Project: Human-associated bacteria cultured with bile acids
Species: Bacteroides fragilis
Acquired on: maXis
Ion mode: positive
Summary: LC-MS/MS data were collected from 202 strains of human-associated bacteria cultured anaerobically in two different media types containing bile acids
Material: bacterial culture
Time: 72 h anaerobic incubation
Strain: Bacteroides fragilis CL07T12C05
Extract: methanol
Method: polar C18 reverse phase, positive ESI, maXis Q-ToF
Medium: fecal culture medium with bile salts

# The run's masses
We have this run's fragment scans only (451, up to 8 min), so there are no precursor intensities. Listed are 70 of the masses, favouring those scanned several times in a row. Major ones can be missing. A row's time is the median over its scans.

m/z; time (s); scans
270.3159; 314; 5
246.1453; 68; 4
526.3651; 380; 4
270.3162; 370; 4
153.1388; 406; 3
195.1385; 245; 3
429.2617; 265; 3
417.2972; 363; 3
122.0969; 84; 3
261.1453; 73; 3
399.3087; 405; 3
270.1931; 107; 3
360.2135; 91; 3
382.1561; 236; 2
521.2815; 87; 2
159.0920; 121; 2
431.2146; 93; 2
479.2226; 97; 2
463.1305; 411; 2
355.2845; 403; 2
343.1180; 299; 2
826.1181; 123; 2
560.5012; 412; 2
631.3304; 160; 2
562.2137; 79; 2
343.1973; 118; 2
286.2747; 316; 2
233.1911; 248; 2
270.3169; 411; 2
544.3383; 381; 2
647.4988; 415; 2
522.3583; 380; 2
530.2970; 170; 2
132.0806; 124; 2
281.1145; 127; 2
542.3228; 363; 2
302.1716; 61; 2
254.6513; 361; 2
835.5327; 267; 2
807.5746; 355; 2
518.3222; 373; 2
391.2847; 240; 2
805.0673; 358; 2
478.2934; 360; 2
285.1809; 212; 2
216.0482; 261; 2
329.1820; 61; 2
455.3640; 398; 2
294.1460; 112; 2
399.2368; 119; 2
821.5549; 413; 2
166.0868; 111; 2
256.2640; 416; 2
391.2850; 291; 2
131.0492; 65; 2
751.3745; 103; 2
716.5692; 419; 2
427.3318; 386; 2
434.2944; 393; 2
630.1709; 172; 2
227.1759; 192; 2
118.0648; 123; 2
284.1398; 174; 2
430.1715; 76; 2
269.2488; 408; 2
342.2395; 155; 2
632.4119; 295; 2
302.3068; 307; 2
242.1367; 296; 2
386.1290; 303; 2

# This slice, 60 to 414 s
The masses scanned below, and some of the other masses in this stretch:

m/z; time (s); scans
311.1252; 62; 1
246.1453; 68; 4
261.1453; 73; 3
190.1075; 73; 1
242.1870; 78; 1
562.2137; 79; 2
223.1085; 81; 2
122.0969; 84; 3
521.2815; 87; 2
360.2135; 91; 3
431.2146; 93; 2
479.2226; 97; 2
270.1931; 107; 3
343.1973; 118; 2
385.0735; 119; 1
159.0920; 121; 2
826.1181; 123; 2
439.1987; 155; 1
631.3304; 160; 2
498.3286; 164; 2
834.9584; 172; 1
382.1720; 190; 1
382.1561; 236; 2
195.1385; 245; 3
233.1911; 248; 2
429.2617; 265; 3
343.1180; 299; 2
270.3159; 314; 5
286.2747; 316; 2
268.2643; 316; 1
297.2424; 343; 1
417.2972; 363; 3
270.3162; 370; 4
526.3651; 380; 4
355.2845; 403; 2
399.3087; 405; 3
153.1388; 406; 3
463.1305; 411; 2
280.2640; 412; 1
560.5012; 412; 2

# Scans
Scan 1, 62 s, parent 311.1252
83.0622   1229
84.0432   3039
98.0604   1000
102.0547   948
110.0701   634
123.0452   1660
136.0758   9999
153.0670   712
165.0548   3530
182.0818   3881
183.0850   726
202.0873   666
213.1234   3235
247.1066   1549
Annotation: Tentatively Glutamyltyrosine, NC(CCC(=O)NC(Cc1ccc(O)cc1)C(=O)O)C(=O)O or a related isomer (C14H18N2O6, [M+H]+). Estimated probability 0.69.
Chance of each structure for C14H18N2O6 [M+H]+: Glutamyltyrosine, NC(CCC(=O)NC(Cc1ccc(O)cc1)C(=O)O)C(=O)O: 0.24; alpha-Glutamyl-Tyrosine, NC(CCC(=O)O)C(=O)NC(Cc1ccc(O)cc1)C(=O)O: 0.15; tyrosylglutamic acid, NC(Cc1ccc(O)cc1)C(=O)NC(CCC(=O)O)C(=O)O: 0.08; none of these: 0.53
Annotated peaks: m/z 247.1066 C13H15N2O3+; m/z 213.1234 C10H17N2O3+; m/z 202.0873 C12H12NO2+; m/z 182.0818 C9H12NO3+; m/z 165.0548 C9H9O3+; m/z 153.0670 C7H9N2O2+; m/z 136.0758 C8H10NO+; m/z 102.0547 C4H8NO2+; m/z 98.0604 C5H8NO+

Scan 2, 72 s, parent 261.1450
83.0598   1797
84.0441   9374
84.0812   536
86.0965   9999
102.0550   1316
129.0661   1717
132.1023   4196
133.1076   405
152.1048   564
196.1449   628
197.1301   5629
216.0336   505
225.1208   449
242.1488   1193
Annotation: Likely formula C11H20N2O5 ([M+H]+, ion C11H21N2O5+). Estimated probability 0.96.
Chance of each structure for C11H20N2O5 [M+H]+: glutamylisoleucine, CCC(C)C(NC(=O)C(N)CCC(=O)O)C(=O)O: 0.43; Glu-Leu, CC(C)CC(NC(=O)C(N)CCC(=O)O)C(=O)O: 0.03; gamma-Glu-Ile, CCC(C)C(NC(=O)CCC(N)C(=O)O)C(=O)O: 0.03; none of these: 0.51
Annotated peaks: m/z 132.1023 C6H14NO2+; m/z 129.0661 C5H9N2O2+; m/z 102.0550 C4H8NO2+; m/z 86.0965 C5H12N+; m/z 84.0812 C5H10N+; m/z 84.0441 C4H6NO+; m/z 83.0598 C4H7N2+

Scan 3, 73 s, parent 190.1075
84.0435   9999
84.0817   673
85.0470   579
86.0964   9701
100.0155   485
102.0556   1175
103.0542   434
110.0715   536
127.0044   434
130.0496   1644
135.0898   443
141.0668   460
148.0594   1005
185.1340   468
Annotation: The ion is C8H16NO4+. Estimated probability 1.00. Likely class: Carboxylic acids and derivatives.
Annotated peaks: m/z 130.0496 C5H8NO3+; m/z 102.0556 C4H8NO2+; m/z 86.0964 C5H12N+; m/z 84.0817 C5H10N+; m/z 84.0435 C4H6NO+

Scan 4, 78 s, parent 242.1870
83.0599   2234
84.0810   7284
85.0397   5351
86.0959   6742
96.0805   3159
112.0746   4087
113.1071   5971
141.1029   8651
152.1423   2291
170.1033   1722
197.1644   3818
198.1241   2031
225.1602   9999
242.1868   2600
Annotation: Likely formula C12H23N3O2 ([M+H]+, ion C12H24N3O2+). Estimated probability 0.70.
Chance of each structure for C12H23N3O2 [M+H]+: 3-(4-aminobutyl)-6-(2-methylpropyl)piperazine-2,5-dione, CC(C)CC1NC(=O)C(CCCCN)NC1=O: 0.34; 3-(4-aminobutyl)-6-[(2S)-butan-2-yl]piperazine-2,5-dione, CCC(C)C1NC(=O)C(CCCCN)NC1=O (in silico): 0.12; none of these: 0.54
Annotated peaks: m/z 242.1868 precursor; m/z 225.1602 C12H21N2O2+; m/z 198.1241 C9H16N3O2+; m/z 197.1644 C11H21N2O+; m/z 141.1029 C7H13N2O+; m/z 113.1071 C6H13N2+; m/z 96.0805 C6H10N+; m/z 86.0959 C5H12N+; m/z 85.0397 C3H5N2O+; m/z 84.0810 C5H10N+; m/z 83.0599 C4H7N2+

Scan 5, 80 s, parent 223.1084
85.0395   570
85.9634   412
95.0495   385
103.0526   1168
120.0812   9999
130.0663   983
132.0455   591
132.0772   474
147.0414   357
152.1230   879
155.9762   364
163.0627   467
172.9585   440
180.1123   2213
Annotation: Likely formula C11H14N2O3 ([M+H]+, ion C11H15N2O3+). Estimated probability 0.91.
Annotated peaks: m/z 120.0812 C8H10N+; m/z 85.0395 C3H5N2O+

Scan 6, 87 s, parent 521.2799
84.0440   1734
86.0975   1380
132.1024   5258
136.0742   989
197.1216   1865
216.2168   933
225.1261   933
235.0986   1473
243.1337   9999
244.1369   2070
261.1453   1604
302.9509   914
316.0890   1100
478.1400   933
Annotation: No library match. Formula: undetermined. Low-mass fragments fit 132.1024 C6H14NO2+, 84.0440 C4H6NO+. Often a marker: 84.0440 (glutamate or glutamine fragment); isomers are possible.

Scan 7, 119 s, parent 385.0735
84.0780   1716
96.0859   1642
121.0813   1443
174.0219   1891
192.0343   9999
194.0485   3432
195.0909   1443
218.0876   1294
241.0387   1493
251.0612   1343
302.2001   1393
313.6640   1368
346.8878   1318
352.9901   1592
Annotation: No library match. Formula: undetermined.

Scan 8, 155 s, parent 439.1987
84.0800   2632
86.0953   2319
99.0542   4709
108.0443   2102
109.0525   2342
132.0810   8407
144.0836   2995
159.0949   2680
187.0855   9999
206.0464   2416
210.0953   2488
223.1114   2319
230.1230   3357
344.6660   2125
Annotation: Best ion formula, uncertain: C23H27N4O5+.

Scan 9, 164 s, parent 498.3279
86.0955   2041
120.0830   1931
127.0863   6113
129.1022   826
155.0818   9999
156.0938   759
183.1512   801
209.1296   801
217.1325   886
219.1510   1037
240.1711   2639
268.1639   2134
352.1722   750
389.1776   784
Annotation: Best ion formula, uncertain: C24H44N5O6+. Estimated probability 0.54.
Chance of each structure for C24H43N5O6 [M+H]+: CCC(C)C(NC(=O)C1CCCN1C(=O)CN)C(=O)NC(C(=O)NC(CC(C)C)C(=O)O)C(C)C (in silico): 0.06; CCC(C)C(NC(=O)C(CC(C)C)NC(=O)C1CCCN1C(=O)CN)C(=O)NC(C(=O)O)C(C)C (in silico): 0.04; none of these: 0.90
Annotated peaks: m/z 240.1711 C12H22N3O2+; m/z 209.1296 C11H17N2O2+; m/z 155.0818 C7H11N2O2+; m/z 129.1022 C6H13N2O+; m/z 127.0863 C6H11N2O+; m/z 86.0955 C5H12N+

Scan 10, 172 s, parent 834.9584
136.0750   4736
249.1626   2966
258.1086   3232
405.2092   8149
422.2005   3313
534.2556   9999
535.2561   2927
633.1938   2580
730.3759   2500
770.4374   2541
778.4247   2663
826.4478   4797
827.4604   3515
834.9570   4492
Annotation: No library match. Formula: undetermined.

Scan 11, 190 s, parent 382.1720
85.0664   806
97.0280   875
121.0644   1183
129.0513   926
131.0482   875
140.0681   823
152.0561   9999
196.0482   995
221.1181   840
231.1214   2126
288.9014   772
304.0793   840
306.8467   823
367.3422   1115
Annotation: Best ion formula, uncertain: C16H24N5O6+. Estimated probability 0.52.
Annotated peaks: m/z 221.1181 C13H17O3+; m/z 121.0644 C8H9O+; m/z 97.0280 C5H5O2+

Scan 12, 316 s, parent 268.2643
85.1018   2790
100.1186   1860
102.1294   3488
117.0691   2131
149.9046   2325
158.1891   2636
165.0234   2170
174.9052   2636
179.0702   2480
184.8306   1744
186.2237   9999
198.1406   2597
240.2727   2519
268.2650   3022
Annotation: Best ion formula, uncertain: C17H34NO+. This scan alone may not settle the call. Some main peaks are unassigned, so the spectrum may be mixed.

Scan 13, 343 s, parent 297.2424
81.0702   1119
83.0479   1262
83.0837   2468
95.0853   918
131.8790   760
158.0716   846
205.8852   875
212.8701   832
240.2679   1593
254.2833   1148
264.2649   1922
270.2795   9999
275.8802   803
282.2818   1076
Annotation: Best ion formula, uncertain: C18H33O3+. Some main peaks are unassigned, so the spectrum may be mixed.

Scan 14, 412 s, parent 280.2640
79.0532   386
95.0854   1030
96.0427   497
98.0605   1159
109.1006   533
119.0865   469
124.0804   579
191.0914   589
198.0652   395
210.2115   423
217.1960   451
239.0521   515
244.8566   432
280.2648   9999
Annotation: A weak lead: FA 18:2 amide, C18H33NO, [M+H]+.

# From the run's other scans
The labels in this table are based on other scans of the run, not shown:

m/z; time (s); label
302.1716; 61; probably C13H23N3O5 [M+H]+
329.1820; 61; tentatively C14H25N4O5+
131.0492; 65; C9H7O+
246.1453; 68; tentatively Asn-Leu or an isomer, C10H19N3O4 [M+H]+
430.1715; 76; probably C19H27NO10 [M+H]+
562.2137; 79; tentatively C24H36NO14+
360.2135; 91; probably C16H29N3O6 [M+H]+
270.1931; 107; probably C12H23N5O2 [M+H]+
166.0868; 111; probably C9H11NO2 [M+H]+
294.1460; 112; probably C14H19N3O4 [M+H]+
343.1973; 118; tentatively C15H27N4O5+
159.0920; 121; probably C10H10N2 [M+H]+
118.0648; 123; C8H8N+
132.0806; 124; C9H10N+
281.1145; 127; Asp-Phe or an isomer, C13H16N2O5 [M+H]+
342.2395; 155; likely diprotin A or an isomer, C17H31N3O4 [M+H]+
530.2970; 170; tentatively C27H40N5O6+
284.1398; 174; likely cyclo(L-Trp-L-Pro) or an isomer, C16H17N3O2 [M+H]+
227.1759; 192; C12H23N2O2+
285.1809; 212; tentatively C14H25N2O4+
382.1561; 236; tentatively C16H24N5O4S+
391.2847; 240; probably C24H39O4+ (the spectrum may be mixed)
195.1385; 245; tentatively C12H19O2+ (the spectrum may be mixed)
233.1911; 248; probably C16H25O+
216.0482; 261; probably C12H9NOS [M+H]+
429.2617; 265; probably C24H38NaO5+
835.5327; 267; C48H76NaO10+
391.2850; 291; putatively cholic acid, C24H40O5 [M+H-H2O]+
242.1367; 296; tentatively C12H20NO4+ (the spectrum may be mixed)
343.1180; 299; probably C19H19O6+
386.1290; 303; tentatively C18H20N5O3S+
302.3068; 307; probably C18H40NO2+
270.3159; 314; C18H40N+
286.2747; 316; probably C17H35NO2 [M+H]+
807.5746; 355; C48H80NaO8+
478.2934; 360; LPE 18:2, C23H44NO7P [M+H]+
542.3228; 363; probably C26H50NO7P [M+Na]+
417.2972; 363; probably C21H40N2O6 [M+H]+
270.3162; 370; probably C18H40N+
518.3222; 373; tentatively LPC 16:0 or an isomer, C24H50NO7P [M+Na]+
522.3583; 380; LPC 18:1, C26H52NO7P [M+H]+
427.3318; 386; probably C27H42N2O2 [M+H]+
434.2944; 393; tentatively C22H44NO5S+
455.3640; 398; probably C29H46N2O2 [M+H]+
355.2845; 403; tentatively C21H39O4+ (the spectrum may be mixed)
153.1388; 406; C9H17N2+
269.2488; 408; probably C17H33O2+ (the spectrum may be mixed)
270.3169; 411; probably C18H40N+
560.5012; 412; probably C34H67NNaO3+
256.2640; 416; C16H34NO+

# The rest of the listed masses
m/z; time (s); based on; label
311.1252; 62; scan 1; tentatively Glutamyltyrosine or an isomer, C14H18N2O6 [M+H]+
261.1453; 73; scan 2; probably C11H20N2O5 [M+H]+
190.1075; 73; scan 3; C8H16NO4+
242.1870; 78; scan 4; probably C12H23N3O2 [M+H]+
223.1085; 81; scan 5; probably C11H14N2O3 [M+H]+
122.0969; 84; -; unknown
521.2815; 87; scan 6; unknown
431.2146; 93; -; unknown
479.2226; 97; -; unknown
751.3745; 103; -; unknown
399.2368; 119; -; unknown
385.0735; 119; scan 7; unknown
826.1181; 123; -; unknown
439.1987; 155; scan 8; tentatively C23H27N4O5+
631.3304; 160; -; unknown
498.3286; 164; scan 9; tentatively C24H44N5O6+
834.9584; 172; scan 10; unknown
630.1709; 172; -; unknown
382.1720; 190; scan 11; tentatively C16H24N5O6+
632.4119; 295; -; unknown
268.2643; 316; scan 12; tentatively C17H34NO+ (the spectrum may be mixed)
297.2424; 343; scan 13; tentatively C18H33O3+ (the spectrum may be mixed)
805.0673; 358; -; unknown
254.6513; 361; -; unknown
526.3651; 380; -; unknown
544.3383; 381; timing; probably [M+Na]+ of the molecule that gives 522.3583 (LPC 18:1)
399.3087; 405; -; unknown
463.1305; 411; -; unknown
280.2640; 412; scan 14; tentatively FA 18:2 amide, C18H33NO [M+H]+
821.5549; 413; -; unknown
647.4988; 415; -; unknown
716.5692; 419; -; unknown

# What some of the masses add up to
- At 380 s, 2 masses probably come from one molecule, LPC 18:1 (C26H52NO7P): 522.3583 [M+H]+ and 544.3383 [M+Na]+.